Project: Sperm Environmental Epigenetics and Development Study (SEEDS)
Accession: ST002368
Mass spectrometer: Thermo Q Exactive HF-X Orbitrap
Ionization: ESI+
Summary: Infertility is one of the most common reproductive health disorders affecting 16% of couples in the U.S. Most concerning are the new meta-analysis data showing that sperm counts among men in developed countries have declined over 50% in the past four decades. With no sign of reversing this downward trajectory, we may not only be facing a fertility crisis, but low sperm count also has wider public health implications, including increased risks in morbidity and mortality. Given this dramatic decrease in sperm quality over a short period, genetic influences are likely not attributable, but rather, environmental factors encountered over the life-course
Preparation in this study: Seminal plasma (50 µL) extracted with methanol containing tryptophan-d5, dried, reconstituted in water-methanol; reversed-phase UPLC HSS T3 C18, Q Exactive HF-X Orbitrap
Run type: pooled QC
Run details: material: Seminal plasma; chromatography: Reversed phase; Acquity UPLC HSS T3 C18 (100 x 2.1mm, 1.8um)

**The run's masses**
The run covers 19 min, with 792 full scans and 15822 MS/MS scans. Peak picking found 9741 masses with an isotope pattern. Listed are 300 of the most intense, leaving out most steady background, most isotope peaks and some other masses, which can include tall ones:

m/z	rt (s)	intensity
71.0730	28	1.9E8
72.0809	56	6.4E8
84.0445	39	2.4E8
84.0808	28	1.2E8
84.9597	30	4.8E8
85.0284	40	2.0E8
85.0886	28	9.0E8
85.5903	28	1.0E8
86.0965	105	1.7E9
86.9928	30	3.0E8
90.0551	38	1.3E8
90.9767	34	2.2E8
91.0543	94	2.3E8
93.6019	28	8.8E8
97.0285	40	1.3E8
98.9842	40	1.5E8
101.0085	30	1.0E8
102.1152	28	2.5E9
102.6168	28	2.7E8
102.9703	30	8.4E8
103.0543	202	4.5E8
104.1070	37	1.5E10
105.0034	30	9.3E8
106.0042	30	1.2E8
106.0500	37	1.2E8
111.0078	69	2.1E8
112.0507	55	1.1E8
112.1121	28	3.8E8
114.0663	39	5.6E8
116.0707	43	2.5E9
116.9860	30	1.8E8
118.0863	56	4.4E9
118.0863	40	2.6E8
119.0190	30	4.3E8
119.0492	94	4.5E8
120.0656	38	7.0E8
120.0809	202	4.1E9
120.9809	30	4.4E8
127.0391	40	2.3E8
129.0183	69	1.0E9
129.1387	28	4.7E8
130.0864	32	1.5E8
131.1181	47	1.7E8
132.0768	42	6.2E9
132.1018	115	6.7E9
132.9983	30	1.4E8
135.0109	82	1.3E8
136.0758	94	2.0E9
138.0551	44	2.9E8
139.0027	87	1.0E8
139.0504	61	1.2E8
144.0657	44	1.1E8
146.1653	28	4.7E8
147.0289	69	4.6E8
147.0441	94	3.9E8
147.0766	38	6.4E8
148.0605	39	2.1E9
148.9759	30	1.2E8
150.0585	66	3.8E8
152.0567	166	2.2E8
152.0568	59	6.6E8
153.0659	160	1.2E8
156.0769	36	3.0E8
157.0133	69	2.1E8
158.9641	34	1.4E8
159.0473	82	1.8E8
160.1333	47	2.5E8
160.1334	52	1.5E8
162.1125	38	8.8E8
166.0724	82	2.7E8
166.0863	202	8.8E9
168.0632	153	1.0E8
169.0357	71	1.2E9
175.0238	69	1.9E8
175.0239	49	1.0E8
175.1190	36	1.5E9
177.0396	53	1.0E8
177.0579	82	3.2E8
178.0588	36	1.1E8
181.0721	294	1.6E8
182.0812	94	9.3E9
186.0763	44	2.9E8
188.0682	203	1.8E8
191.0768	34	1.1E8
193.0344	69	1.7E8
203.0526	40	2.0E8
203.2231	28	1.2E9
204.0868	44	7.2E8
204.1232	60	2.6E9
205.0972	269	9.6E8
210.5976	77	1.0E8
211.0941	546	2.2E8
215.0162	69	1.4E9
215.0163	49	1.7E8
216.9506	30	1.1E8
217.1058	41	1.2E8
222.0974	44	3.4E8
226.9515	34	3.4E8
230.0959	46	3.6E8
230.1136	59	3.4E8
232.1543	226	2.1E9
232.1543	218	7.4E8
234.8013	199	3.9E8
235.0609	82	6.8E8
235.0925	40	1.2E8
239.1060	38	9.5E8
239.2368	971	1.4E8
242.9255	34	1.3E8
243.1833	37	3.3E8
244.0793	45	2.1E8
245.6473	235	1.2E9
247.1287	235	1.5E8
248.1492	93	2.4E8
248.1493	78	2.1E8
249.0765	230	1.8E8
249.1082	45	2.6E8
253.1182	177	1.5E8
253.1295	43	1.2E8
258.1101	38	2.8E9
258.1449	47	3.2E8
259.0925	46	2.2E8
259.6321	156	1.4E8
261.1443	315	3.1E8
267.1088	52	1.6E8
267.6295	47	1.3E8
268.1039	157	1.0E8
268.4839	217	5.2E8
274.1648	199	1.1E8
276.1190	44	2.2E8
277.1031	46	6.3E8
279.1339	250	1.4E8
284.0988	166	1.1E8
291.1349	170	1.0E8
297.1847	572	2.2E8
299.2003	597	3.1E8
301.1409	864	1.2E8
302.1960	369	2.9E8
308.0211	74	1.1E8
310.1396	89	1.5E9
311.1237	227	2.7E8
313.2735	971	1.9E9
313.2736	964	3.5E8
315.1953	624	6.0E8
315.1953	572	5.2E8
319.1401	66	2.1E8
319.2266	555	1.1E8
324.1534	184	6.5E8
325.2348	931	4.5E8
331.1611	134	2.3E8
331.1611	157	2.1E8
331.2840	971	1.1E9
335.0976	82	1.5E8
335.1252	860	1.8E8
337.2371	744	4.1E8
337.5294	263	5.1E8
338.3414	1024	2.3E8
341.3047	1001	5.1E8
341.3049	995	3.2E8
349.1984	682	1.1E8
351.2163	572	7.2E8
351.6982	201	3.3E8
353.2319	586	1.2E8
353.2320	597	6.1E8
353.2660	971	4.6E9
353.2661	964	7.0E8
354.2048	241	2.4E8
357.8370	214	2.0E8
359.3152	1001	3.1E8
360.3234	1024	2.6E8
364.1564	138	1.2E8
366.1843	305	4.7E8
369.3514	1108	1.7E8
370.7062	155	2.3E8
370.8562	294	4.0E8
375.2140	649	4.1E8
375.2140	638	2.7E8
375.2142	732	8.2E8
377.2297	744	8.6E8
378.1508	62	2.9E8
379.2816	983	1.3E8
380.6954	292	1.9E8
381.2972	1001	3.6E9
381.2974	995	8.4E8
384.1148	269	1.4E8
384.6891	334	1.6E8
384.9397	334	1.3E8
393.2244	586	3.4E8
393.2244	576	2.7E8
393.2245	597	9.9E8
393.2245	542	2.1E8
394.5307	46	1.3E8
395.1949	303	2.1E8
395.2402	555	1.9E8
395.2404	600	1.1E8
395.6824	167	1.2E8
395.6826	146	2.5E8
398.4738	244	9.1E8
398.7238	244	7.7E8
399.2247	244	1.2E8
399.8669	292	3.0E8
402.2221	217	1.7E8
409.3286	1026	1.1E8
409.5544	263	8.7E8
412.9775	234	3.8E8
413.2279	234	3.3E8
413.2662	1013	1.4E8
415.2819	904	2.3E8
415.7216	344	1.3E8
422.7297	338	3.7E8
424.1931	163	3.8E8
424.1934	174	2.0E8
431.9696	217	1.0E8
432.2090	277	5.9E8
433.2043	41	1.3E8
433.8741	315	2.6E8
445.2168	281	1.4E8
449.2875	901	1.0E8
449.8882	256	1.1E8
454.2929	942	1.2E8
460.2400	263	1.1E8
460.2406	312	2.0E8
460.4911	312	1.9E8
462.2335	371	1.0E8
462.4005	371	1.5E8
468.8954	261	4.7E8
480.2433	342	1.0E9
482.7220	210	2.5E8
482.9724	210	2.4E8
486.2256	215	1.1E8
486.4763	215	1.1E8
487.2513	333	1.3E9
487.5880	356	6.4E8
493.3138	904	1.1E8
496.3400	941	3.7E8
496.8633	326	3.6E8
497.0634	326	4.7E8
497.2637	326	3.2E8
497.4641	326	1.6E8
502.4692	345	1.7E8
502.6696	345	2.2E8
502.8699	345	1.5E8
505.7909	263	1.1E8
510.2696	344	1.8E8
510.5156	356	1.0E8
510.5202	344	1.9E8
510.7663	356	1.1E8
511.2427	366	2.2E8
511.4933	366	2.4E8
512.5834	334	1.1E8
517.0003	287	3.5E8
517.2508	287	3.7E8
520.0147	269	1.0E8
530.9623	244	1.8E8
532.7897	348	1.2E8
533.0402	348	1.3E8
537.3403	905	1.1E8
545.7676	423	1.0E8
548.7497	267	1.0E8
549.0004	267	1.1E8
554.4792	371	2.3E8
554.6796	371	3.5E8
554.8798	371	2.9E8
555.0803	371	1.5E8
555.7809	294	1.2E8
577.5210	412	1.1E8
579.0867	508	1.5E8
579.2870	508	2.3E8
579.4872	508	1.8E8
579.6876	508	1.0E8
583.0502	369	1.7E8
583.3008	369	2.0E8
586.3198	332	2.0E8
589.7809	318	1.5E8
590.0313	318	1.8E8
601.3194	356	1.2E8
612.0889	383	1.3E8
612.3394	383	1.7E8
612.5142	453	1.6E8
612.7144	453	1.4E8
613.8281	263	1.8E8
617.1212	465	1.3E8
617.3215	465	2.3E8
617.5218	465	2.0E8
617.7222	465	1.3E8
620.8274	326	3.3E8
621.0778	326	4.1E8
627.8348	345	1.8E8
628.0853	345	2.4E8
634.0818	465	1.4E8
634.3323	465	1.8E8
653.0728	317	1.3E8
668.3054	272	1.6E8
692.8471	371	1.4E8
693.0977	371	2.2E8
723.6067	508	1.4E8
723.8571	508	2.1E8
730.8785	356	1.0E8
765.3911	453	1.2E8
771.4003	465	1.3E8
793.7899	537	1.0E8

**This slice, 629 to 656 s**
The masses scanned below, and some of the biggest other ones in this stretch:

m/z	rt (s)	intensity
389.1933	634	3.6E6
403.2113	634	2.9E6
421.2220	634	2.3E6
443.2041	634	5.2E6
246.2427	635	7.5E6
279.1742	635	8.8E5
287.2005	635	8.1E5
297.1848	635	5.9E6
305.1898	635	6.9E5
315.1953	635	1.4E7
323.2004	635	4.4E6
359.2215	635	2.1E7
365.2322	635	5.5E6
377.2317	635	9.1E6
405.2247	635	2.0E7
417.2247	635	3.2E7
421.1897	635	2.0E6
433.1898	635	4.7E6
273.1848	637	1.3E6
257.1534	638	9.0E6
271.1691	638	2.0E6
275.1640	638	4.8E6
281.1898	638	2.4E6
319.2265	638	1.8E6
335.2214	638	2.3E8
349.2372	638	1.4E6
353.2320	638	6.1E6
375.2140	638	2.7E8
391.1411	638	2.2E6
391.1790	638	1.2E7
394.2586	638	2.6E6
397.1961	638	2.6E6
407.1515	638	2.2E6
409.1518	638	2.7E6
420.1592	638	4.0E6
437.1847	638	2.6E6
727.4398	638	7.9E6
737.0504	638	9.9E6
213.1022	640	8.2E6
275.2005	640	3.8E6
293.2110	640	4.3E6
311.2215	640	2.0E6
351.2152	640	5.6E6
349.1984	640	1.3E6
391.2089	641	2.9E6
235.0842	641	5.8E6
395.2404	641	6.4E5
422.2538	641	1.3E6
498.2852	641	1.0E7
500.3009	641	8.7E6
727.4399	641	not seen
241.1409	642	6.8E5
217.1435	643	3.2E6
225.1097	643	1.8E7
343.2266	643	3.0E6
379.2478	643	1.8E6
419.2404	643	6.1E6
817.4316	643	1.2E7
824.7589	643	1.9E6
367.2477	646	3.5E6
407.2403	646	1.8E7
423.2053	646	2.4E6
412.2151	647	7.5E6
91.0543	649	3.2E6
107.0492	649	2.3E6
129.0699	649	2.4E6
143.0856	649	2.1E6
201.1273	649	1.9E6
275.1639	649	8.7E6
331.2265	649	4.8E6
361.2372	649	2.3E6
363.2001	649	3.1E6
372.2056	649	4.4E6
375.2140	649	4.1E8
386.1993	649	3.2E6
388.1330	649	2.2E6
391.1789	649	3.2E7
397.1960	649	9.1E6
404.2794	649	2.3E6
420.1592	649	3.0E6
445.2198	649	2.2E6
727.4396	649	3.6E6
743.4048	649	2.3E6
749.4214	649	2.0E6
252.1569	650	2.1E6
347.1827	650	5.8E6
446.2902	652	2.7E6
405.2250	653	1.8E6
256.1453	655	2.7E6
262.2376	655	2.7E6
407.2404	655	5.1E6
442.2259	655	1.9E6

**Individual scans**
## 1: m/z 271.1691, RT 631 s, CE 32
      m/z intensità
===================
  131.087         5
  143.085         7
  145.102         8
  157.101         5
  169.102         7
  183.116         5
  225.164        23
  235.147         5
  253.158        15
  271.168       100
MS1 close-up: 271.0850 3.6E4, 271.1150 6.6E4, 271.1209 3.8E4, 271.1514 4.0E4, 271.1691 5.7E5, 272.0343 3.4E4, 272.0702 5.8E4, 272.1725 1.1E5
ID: Mass differences fit H2O to 253.158, 2 H2O to 235.147, CH2O2 to 225.164. Formula candidates: C18H23O2+ 0.95. If C18H23O2+: fragments: 253.158 C18H21O+, 235.147 C18H19+, 225.164 C17H21+, 183.116 C14H15+, 169.102 C13H13+, 157.101 C12H13+, 145.102 C11H13+, 143.085 C11H11+. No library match.

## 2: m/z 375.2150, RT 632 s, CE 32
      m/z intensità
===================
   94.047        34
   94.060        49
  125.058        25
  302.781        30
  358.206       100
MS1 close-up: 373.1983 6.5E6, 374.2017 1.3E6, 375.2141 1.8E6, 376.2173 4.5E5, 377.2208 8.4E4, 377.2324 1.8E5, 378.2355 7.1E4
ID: Composition C20H32NaO5+; not identified further. A better scan would help confirm this. Some main peaks are unassigned, so the spectrum may be mixed.

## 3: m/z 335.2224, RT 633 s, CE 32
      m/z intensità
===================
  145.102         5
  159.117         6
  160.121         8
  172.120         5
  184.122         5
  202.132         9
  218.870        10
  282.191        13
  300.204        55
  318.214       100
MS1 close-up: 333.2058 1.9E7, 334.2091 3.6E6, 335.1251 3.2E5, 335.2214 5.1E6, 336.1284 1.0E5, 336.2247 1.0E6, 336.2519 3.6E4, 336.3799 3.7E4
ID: Best ion formula, uncertain: C20H31O4+. The call may need more than this one scan. Some main peaks are unassigned, so the spectrum may be mixed.

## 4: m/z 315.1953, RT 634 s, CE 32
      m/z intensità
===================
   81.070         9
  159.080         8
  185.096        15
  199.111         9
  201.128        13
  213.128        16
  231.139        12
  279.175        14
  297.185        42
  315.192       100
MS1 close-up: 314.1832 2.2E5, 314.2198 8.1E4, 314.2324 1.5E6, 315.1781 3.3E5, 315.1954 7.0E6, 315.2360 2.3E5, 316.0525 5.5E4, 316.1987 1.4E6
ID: Mass differences fit H2O to 297.185, 2 H2O to 279.175. By mass alone: 81.070 C6H9+. No formula scored well. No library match.

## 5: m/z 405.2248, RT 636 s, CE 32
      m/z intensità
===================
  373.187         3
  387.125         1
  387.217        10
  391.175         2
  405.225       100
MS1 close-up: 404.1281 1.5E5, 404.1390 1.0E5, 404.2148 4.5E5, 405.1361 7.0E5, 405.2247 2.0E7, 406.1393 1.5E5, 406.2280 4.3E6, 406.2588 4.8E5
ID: Best ion formula, uncertain: C21H34NaO6+. A better scan would help confirm this.

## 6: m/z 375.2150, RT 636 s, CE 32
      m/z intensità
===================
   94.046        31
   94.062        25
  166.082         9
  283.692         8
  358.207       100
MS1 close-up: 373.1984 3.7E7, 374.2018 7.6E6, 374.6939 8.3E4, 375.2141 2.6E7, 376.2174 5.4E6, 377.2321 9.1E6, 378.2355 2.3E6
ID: Composition C20H32NaO5+; not identified further. A better scan would help confirm this. Some main peaks are unassigned, so the spectrum may be mixed.

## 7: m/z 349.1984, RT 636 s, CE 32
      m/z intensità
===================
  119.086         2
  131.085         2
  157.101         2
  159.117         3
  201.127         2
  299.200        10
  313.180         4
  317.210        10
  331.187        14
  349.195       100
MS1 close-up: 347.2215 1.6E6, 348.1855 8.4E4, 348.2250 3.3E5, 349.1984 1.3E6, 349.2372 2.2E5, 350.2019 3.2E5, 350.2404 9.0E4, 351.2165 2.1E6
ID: Mass differences fit H2O to 331.187. By mass alone: 159.117 C12H15+, 157.101 C12H13+, 119.086 C9H11+. No formula scored well. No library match.

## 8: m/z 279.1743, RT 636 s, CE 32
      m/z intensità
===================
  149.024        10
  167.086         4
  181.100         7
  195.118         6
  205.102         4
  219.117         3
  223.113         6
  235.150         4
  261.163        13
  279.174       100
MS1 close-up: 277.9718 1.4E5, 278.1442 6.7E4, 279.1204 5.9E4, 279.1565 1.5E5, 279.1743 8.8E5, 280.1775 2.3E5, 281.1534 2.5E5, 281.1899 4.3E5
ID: Tentatively the lipid FA 20:8 (C20H24O2, [M+H-H2O]+).
Annotated peaks:
- 167.086 C13H11+ loss of C7H12O
- 195.118 C15H15+ loss of C5H8O
- 205.102 C16H13+ loss of C4H10O
- 219.117 C17H15+ loss of C3H8O
- 223.113 C16H15O+ loss of C4H8
- 261.163 C20H21+ loss of H2O
- 279.174 precursor

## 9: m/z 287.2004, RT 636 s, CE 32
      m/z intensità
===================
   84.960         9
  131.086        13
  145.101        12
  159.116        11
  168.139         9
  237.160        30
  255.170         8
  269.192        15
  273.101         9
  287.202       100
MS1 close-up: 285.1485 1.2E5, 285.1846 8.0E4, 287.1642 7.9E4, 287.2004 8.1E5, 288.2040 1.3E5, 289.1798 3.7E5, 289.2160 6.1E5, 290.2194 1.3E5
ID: Composition C19H27O2+; not identified further.
Annotated peaks:
- 131.086 C10H11+ loss of C9H16O2
- 145.101 C11H13+ loss of C8H14O2
- 159.116 C12H15+ loss of C7H12O2
- 287.202 precursor

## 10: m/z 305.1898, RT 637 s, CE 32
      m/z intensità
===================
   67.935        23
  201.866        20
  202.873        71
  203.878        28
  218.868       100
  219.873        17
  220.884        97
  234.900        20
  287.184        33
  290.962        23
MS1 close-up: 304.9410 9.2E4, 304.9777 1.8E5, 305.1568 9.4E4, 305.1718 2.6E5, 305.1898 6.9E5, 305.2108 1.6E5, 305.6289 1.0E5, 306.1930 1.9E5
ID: Composition C22H25O+; not identified further. Possibly formed in the source. The spectrum may be mixed.

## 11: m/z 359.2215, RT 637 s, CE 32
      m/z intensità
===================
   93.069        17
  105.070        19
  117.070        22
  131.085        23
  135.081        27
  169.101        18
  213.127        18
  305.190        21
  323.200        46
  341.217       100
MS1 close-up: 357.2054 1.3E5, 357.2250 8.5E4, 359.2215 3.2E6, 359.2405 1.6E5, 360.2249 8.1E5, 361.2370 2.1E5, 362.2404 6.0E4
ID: Composition C22H31O4+; not identified further.
Annotated peaks:
- 93.069 C7H9+
- 105.070 C8H9+
- 117.070 C9H9+
- 131.085 C10H11+
- 135.081 C9H11O+
- 169.101 C13H13+ loss of C9H18O4
- 213.127 C15H17O+ loss of C7H14O3
- 305.190 C22H25O+ loss of 3 H2O
- 323.200 C22H27O2+ loss of 2 H2O

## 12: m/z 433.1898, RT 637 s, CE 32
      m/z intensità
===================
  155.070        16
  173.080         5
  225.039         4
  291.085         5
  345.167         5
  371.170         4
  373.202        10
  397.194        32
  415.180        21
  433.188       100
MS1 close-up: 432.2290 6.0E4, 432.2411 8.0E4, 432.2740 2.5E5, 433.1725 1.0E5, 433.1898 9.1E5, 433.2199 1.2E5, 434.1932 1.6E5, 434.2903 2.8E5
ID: Mass differences fit H2O to 415.180. By mass alone: 155.070 C8H11O3+. No formula scored well. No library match.

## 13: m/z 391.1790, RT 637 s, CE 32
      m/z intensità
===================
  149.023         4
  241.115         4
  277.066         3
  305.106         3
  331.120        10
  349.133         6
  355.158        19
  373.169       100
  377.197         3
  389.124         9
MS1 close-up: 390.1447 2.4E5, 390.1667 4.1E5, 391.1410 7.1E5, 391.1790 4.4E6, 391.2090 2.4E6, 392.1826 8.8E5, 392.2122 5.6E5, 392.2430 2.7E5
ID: Likely metal adduct ion.

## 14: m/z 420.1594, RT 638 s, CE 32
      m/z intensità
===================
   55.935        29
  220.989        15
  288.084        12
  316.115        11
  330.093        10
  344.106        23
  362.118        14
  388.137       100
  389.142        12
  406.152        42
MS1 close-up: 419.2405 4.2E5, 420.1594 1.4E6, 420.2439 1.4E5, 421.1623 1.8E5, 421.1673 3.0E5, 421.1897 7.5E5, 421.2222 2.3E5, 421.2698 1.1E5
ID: Likely iron adduct ion: FeC18H35NO4Cl+. A better scan would help confirm this.

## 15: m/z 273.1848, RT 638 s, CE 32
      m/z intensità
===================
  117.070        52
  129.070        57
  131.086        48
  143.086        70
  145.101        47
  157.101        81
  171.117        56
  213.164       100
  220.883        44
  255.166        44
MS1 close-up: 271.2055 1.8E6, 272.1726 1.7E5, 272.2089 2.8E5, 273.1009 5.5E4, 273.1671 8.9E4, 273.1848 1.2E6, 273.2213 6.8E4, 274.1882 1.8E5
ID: Mass differences fit C2H4O2 to 213.164. Formula candidates: C18H25O2+ 0.67. If C18H25O2+: peaks explained: 213.164 C16H21+, 171.117 C13H15+, 157.101 C12H13+, 145.101 C11H13+, 143.086 C11H11+, 131.086 C10H11+, 129.070 C10H9+, 117.070 C9H9+. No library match.

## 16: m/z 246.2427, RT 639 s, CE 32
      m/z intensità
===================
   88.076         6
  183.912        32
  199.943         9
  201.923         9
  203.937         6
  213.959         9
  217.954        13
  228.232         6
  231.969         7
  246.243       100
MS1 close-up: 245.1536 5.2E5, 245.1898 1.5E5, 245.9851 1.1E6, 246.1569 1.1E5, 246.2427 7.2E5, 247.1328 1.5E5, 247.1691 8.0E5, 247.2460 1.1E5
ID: Composition C14H32NO2+; not identified further. The spectrum may be mixed.

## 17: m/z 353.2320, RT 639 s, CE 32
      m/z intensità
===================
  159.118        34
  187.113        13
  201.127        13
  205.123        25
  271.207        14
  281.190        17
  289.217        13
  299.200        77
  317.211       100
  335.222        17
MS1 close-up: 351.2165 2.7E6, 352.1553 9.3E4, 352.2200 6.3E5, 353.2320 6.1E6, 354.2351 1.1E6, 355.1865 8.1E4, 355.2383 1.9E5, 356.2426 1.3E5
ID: C20H33O5+; most likely C20H32O5 as [M+H]+. No structure assigned.
Possible structures for C20H32O5 [M+H]+ (probability):
- 15-keto Prostaglandin E1, CCCCCC(=O)C=CC1C(O)CC(=O)C1CCCCCCC(=O)O: 0.15
- 20-hydroxy prostaglandin A1, O=C(O)CCCCCCC1C(=O)C=CC1C=CC(O)CCCCCO: 0.08
- not listed: 0.77
Annotated peaks:
- 159.118 C12H15+ loss of C8H18O5
- 187.113 C13H15O+
- 205.123 C13H17O2+ loss of C7H16O3
- 271.207 C19H27O+
- 281.190 C20H25O+
- 289.217 C19H29O2+ loss of CH2O2 + H2O
- 299.200 C20H27O2+ loss of 3 H2O
- 317.211 C20H29O3+ loss of 2 H2O
- 335.222 C20H31O4+ loss of H2O

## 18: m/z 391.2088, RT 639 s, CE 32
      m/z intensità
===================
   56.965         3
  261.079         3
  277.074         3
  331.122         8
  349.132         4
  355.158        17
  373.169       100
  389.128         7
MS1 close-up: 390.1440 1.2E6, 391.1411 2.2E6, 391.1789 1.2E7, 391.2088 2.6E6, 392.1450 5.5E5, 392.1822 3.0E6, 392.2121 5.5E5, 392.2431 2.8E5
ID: Best ion formula, uncertain: C20H32NaO6+. A better scan would help confirm this. The spectrum may be mixed.

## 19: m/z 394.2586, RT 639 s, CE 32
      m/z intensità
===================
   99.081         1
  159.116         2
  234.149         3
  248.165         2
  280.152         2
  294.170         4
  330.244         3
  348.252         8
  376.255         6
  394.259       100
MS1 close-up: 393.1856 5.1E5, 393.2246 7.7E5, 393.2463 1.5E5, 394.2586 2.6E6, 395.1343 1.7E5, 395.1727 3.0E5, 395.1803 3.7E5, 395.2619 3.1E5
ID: Composition C22H36NO5+; not identified further.
Annotated peaks:
- 99.081 C6H11O+
- 159.116 C12H15+
- 234.149 C14H20NO2+ loss of C8H16O3
- 248.165 C15H22NO2+ loss of C7H14O3
- 294.170 C16H24NO4+ loss of C6H12O
- 330.244 C21H32NO2+ loss of CH2O2 + H2O
- 394.259 precursor

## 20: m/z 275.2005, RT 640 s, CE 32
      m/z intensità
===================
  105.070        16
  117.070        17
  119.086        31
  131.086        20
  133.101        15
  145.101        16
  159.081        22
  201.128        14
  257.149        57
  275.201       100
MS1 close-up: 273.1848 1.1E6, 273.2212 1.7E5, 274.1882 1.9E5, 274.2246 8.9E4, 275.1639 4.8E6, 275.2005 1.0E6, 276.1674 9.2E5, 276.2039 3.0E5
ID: Composition C18H27O2+; not identified further. The spectrum may be mixed.
Annotated peaks:
- 105.070 C8H9+ loss of C10H18O2
- 117.070 C9H9+ loss of C9H18O2
- 119.086 C9H11+ loss of C9H16O2
- 131.086 C10H11+ loss of C8H16O2
- 133.101 C10H13+ loss of C8H14O2
- 145.101 C11H13+ loss of C7H14O2
- 159.081 C11H11O+ loss of C7H16O
- 201.128 C14H17O+ loss of C4H10O
- 275.201 precursor

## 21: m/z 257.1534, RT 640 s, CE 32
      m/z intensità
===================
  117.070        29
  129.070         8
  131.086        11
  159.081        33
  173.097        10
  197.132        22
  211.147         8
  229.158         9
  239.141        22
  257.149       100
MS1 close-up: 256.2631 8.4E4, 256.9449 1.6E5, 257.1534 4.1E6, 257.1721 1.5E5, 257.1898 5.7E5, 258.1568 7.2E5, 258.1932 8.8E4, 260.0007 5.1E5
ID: Mass differences fit CO to 229.158, CH2O2 to 211.147, C2H4O2 to 197.132. Formula candidates: C17H21O2+ 0.93. If C17H21O2+: peaks explained: 197.132 C15H17+, 173.097 C12H13O+, 159.081 C11H11O+, 131.086 C10H11+, 129.070 C10H9+, 117.070 C9H9+. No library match.

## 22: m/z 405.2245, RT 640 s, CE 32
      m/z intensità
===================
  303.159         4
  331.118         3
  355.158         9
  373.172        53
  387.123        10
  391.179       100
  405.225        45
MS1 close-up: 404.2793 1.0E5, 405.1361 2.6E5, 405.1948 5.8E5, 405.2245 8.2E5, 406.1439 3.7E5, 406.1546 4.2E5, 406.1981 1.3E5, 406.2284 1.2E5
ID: Best ion formula, uncertain: C21H34NaO6+. A better scan would help confirm this. Some main peaks are unassigned, so the spectrum may be mixed. The spectrum may be mixed.

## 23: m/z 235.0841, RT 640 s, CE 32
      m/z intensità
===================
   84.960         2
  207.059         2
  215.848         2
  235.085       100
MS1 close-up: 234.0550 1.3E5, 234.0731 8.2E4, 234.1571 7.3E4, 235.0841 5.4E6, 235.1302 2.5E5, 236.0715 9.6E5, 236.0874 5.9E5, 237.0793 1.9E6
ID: Composition C13H12N2NaO+; not identified further. This ion alone may not settle the call.

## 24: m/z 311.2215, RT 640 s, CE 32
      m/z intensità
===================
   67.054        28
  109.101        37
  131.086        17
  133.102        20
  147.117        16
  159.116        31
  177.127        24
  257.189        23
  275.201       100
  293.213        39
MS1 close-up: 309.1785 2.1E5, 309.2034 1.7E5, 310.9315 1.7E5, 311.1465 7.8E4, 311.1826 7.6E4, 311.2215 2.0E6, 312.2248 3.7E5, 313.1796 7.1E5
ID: Tentatively 13-F1t-PhytoP, CCCCCC(O)C=CC1C(O)CC(O)C1CCCCC(=O)O (C18H32O5, [M+H-H2O]+).
Possible structures for C18H32O5 [M+H-H2O]+ (probability):
- 13-F1t-PhytoP, CCCCCC(O)C=CC1C(O)CC(O)C1CCCCC(=O)O: 0.52
- not listed: 0.48
Annotated peaks:
- 67.054 C5H7+
- 109.101 C8H13+
- 131.086 C10H11+
- 133.102 C10H13+ loss of C8H18O4
- 147.117 C11H15+ loss of C7H16O4
- 159.116 C12H15+
- 177.127 C12H17O+ loss of C6H14O3
- 275.201 C18H27O2+ loss of 2 H2O

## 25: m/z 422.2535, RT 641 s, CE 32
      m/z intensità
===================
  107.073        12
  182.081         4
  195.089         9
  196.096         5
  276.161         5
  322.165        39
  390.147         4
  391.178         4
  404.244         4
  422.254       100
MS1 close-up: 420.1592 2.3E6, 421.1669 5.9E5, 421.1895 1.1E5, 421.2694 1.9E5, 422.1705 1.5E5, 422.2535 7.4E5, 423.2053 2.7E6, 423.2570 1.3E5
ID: Best ion formula, uncertain: C23H36NO6+.
Annotated peaks:
- 107.073 C7H9N+•
- 182.081 C9H12NO3+
- 195.089 C10H13NO3+•
- 322.165 C17H24NO5+ loss of C6H12O
- 404.244 C23H34NO5+ loss of H2O
- 422.254 precursor

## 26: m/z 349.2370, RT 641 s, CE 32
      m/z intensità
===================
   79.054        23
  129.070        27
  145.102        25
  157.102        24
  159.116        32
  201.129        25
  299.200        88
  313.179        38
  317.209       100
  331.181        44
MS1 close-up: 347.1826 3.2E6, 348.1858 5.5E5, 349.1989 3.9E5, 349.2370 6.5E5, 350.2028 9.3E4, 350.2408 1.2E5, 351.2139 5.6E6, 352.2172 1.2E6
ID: Composition C21H33O4+; not identified further. A better scan would help confirm this.

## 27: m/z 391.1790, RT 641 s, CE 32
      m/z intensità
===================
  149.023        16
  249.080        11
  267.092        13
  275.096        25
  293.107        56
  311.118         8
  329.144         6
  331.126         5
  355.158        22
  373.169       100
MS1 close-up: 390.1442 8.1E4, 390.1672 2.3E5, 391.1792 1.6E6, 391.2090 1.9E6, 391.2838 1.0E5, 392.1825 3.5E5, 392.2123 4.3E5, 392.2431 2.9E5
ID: Mass differences fit H2O to 373.169. Formula candidates: C19H27N4O3S+ 0.19. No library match. The spectrum may be mixed.

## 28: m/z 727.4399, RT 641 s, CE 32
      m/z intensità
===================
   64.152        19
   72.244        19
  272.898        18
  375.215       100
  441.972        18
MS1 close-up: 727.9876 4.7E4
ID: Best ion formula, uncertain: C40H64NaO10+. Class: Carboxylic acids and derivatives.
Annotated peaks:
- 375.215 C20H32NaO5+

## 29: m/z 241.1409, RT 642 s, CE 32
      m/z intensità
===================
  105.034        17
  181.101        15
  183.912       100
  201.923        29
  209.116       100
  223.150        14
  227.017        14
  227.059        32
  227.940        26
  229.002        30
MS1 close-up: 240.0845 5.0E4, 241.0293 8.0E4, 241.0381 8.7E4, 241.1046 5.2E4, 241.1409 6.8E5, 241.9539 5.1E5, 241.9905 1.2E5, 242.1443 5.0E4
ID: Best ion formula, uncertain: C17H19O+. The selected precursor is its M+2 isotope peak.

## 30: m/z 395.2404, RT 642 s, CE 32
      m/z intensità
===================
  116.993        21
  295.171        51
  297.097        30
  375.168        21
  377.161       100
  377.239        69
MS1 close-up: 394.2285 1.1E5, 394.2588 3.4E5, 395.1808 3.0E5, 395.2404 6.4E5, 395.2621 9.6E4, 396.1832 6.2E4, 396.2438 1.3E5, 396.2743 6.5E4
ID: Best ion formula, uncertain: C20H36NaO6+. A better scan would help confirm this.

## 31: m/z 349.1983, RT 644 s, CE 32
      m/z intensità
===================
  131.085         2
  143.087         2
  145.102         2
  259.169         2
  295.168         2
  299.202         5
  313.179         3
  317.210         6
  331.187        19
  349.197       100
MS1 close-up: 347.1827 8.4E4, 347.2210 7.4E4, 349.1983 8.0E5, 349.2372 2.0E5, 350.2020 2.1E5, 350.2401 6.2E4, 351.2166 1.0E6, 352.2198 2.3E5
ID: C18H30NaO5+; most likely C18H30O5 as [M+Na]+. No structure assigned.
Annotated peaks:
- 131.085 C10H11+
- 143.087 C11H11+
- 145.102 C11H13+
- 259.169 C17H23O2+
- 331.187 C18H28NaO4+ loss of H2O
- 349.197 precursor

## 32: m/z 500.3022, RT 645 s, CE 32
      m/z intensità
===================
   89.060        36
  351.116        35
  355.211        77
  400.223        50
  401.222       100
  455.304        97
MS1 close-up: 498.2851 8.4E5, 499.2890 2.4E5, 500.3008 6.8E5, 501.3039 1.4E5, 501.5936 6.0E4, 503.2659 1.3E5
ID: C29H42NO6+; most likely C29H41NO6 as [M+H]+. No structure assigned. Class: Carboxylic acids and derivatives. A better scan would help confirm this.
Annotated peaks:
- 355.211 C19H31O6+ loss of C10H11N
- 455.304 C28H41NO4+•

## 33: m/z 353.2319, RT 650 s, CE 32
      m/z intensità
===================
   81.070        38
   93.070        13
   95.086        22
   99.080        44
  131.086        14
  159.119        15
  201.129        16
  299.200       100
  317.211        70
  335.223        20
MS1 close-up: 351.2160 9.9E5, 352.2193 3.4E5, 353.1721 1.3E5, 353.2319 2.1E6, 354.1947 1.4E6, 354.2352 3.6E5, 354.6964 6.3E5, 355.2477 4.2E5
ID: Composition C20H33O5+; not identified further.
Annotated peaks:
- 81.070 C6H9+
- 93.070 C7H9+
- 95.086 C7H11+
- 99.080 C6H11O+
- 131.086 C10H11+
- 299.200 C20H27O2+ loss of 3 H2O
- 317.211 C20H29O3+ loss of 2 H2O
- 335.223 C20H31O4+ loss of H2O

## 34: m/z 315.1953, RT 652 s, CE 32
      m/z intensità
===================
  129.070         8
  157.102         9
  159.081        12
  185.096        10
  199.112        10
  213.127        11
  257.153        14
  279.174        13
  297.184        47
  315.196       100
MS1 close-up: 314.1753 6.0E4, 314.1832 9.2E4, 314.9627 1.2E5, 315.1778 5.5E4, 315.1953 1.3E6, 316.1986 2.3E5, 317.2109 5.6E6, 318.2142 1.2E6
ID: Composition C20H27O3+; not identified further.
Annotated peaks:
- 129.070 C10H9+ loss of C10H18O3
- 157.102 C12H13+ loss of C8H14O3
- 159.081 C11H11O+ loss of C9H16O2
- 185.096 C13H13O+ loss of C7H14O2
- 199.112 C14H15O+ loss of C6H12O2
- 213.127 C15H17O+ loss of C5H10O2
- 257.153 C17H21O2+ loss of C3H6O
- 279.174 C20H23O+ loss of 2 H2O
- 297.184 C20H25O2+ loss of H2O
- 315.196 precursor

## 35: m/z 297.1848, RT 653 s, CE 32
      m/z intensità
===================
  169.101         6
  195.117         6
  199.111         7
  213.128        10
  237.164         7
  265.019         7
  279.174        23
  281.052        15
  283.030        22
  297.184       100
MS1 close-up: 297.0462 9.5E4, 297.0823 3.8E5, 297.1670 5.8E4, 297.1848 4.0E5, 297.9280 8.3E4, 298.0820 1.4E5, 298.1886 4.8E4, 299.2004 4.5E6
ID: Composition C20H25O2+; not identified further.
Annotated peaks:
- 169.101 C13H13+ loss of C7H12O2
- 195.117 C15H15+ loss of C5H10O2
- 199.111 C14H15O+ loss of C6H10O
- 213.128 C15H17O+ loss of C5H8O
- 237.164 C18H21+ loss of C2H4O2
- 279.174 C20H23O+ loss of H2O
- 297.184 precursor

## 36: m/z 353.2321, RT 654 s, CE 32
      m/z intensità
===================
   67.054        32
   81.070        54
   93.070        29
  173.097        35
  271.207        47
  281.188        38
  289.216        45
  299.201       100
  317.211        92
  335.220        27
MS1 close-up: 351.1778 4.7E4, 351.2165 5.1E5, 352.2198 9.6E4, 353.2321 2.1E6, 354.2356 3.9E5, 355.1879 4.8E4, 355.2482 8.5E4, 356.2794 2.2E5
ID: Composition C20H33O5+; not identified further.
Annotated peaks:
- 67.054 C5H7+
- 81.070 C6H9+
- 93.070 C7H9+
- 173.097 C12H13O+
- 271.207 C19H27O+
- 289.216 C19H29O2+ loss of CH2O2 + H2O
- 299.201 C20H27O2+ loss of 3 H2O
- 317.211 C20H29O3+ loss of 2 H2O

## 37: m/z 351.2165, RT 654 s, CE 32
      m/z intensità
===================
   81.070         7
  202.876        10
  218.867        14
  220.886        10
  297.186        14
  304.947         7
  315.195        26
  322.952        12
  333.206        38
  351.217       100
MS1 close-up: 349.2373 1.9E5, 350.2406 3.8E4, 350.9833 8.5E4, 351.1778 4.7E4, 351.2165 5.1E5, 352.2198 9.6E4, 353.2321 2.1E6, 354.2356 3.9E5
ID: C20H31O5+; most likely C20H30O5 as [M+H]+. No structure assigned.
Possible structures for C20H30O5 [M+H]+ (probability):
- 19-hydroxy-PGB2, CC(O)CCCC(O)C=CC1=C(CC=CCCCC(=O)O)C(=O)CC1: 0.12
- not listed: 0.88
Annotated peaks:
- 81.070 C6H9+
- 297.186 C20H25O2+ loss of 3 H2O
- 315.195 C20H27O3+ loss of 2 H2O
- 333.206 C20H29O4+ loss of H2O
- 351.217 precursor

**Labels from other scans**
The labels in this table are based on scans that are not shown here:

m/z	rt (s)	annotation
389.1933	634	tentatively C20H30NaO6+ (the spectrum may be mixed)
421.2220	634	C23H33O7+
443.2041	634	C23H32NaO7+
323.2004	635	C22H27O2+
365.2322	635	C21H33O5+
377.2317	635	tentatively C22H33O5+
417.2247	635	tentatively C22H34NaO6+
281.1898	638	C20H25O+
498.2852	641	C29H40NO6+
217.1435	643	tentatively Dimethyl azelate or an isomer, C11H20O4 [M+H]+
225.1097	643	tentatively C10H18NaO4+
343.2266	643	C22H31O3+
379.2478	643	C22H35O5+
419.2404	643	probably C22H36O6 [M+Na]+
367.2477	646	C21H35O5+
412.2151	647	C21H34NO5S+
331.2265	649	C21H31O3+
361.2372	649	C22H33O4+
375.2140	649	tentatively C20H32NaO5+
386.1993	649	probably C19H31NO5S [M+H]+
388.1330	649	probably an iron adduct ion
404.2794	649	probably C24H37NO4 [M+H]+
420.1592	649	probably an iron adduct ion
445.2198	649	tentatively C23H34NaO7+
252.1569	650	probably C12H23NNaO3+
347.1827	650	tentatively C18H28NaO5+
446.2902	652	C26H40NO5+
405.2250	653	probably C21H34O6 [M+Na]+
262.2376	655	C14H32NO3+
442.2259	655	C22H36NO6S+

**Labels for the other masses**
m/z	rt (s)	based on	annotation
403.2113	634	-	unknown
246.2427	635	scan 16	probably C14H32NO2+ (the spectrum may be mixed)
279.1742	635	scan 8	tentatively FA 20:8, C20H24O2 [M+H-H2O]+
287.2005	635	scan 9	C19H27O2+
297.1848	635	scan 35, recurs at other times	C20H25O2+ (perhaps background, or a peak's tail)
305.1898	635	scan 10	probably C22H25O+ (the spectrum may be mixed)
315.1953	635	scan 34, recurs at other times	C20H27O3+ (perhaps background, or a peak's tail)
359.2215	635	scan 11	C22H31O4+
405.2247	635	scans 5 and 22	tentatively C21H34NaO6+
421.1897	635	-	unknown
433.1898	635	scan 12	unknown
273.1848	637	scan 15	unknown
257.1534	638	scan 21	unknown
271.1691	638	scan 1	unknown
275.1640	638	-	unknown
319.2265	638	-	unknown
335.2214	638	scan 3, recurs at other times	tentatively C20H31O4+ (the spectrum may be mixed) (perhaps background, or a peak's tail)
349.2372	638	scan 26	probably C21H33O4+
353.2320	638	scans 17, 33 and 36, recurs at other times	probably C20H32O5 [M+H]+ (perhaps background, or a peak's tail)
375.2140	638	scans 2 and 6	probably C20H32NaO5+ (the spectrum may be mixed), which with 397.1961 and 727.4398 fits [M+Na]+ of C20H32O5
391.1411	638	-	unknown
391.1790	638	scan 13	probably a metal adduct ion
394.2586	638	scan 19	C22H36NO5+
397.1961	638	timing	probably [M+2Na-H]+ of the molecule that gives 375.2140 (C20H32O5)
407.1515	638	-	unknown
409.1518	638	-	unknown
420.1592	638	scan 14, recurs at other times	probably an iron adduct ion (perhaps background, or a peak's tail)
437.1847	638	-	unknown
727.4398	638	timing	probably [2M+Na]+ of the molecule that gives 375.2140 (C20H32O5)
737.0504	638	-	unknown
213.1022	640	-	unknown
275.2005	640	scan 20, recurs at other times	C18H27O2+ (the spectrum may be mixed) (perhaps background, or a peak's tail)
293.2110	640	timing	probably [M+H-2H2O]+ of the molecule that gives 311.2215 (tentatively 13-F1t-PhytoP)
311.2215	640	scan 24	tentatively 13-F1t-PhytoP, C18H32O5 [M+H-H2O]+
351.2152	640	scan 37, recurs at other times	probably C20H30O5 [M+H]+ (perhaps background, or a peak's tail)
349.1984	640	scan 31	probably C18H30O5 [M+Na]+
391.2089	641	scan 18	tentatively C20H32NaO6+ (the spectrum may be mixed)
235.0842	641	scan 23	probably C13H12N2NaO+
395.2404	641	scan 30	tentatively C20H36NaO6+
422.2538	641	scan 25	tentatively C23H36NO6+
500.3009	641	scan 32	probably C29H41NO6 [M+H]+
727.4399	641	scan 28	tentatively C40H64NaO10+ (not in the survey scan, so doubtful)
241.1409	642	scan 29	perhaps an isotope peak of C17H19O+
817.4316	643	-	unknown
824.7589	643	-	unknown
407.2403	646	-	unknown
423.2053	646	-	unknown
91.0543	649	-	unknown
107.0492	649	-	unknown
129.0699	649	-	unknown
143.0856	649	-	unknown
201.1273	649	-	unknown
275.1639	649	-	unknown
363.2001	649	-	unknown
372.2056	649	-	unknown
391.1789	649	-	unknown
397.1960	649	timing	probably [M+2Na-H]+ of the molecule that gives 375.2140 (tentatively C20H32O5)
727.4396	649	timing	probably [2M+Na]+ of the molecule that gives 375.2140 (tentatively C20H32O5)
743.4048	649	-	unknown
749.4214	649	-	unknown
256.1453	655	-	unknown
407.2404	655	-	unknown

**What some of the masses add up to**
- At 638 s, 3 masses probably come from one molecule, C20H32O5: 375.2140 [M+Na]+, 397.1961 [M+2Na-H]+ and 727.4398 [2M+Na]+.
- At 640 s, 2 masses probably come from one molecule, tentatively 13-F1t-PhytoP (C18H32O5): 311.2215 [M+H-H2O]+ and 293.2110 [M+H-2H2O]+.
- At 649 s, 3 masses probably come from one molecule, C20H32O5: 375.2140 [M+Na]+, 397.1960 [M+2Na-H]+ and 727.4396 [2M+Na]+.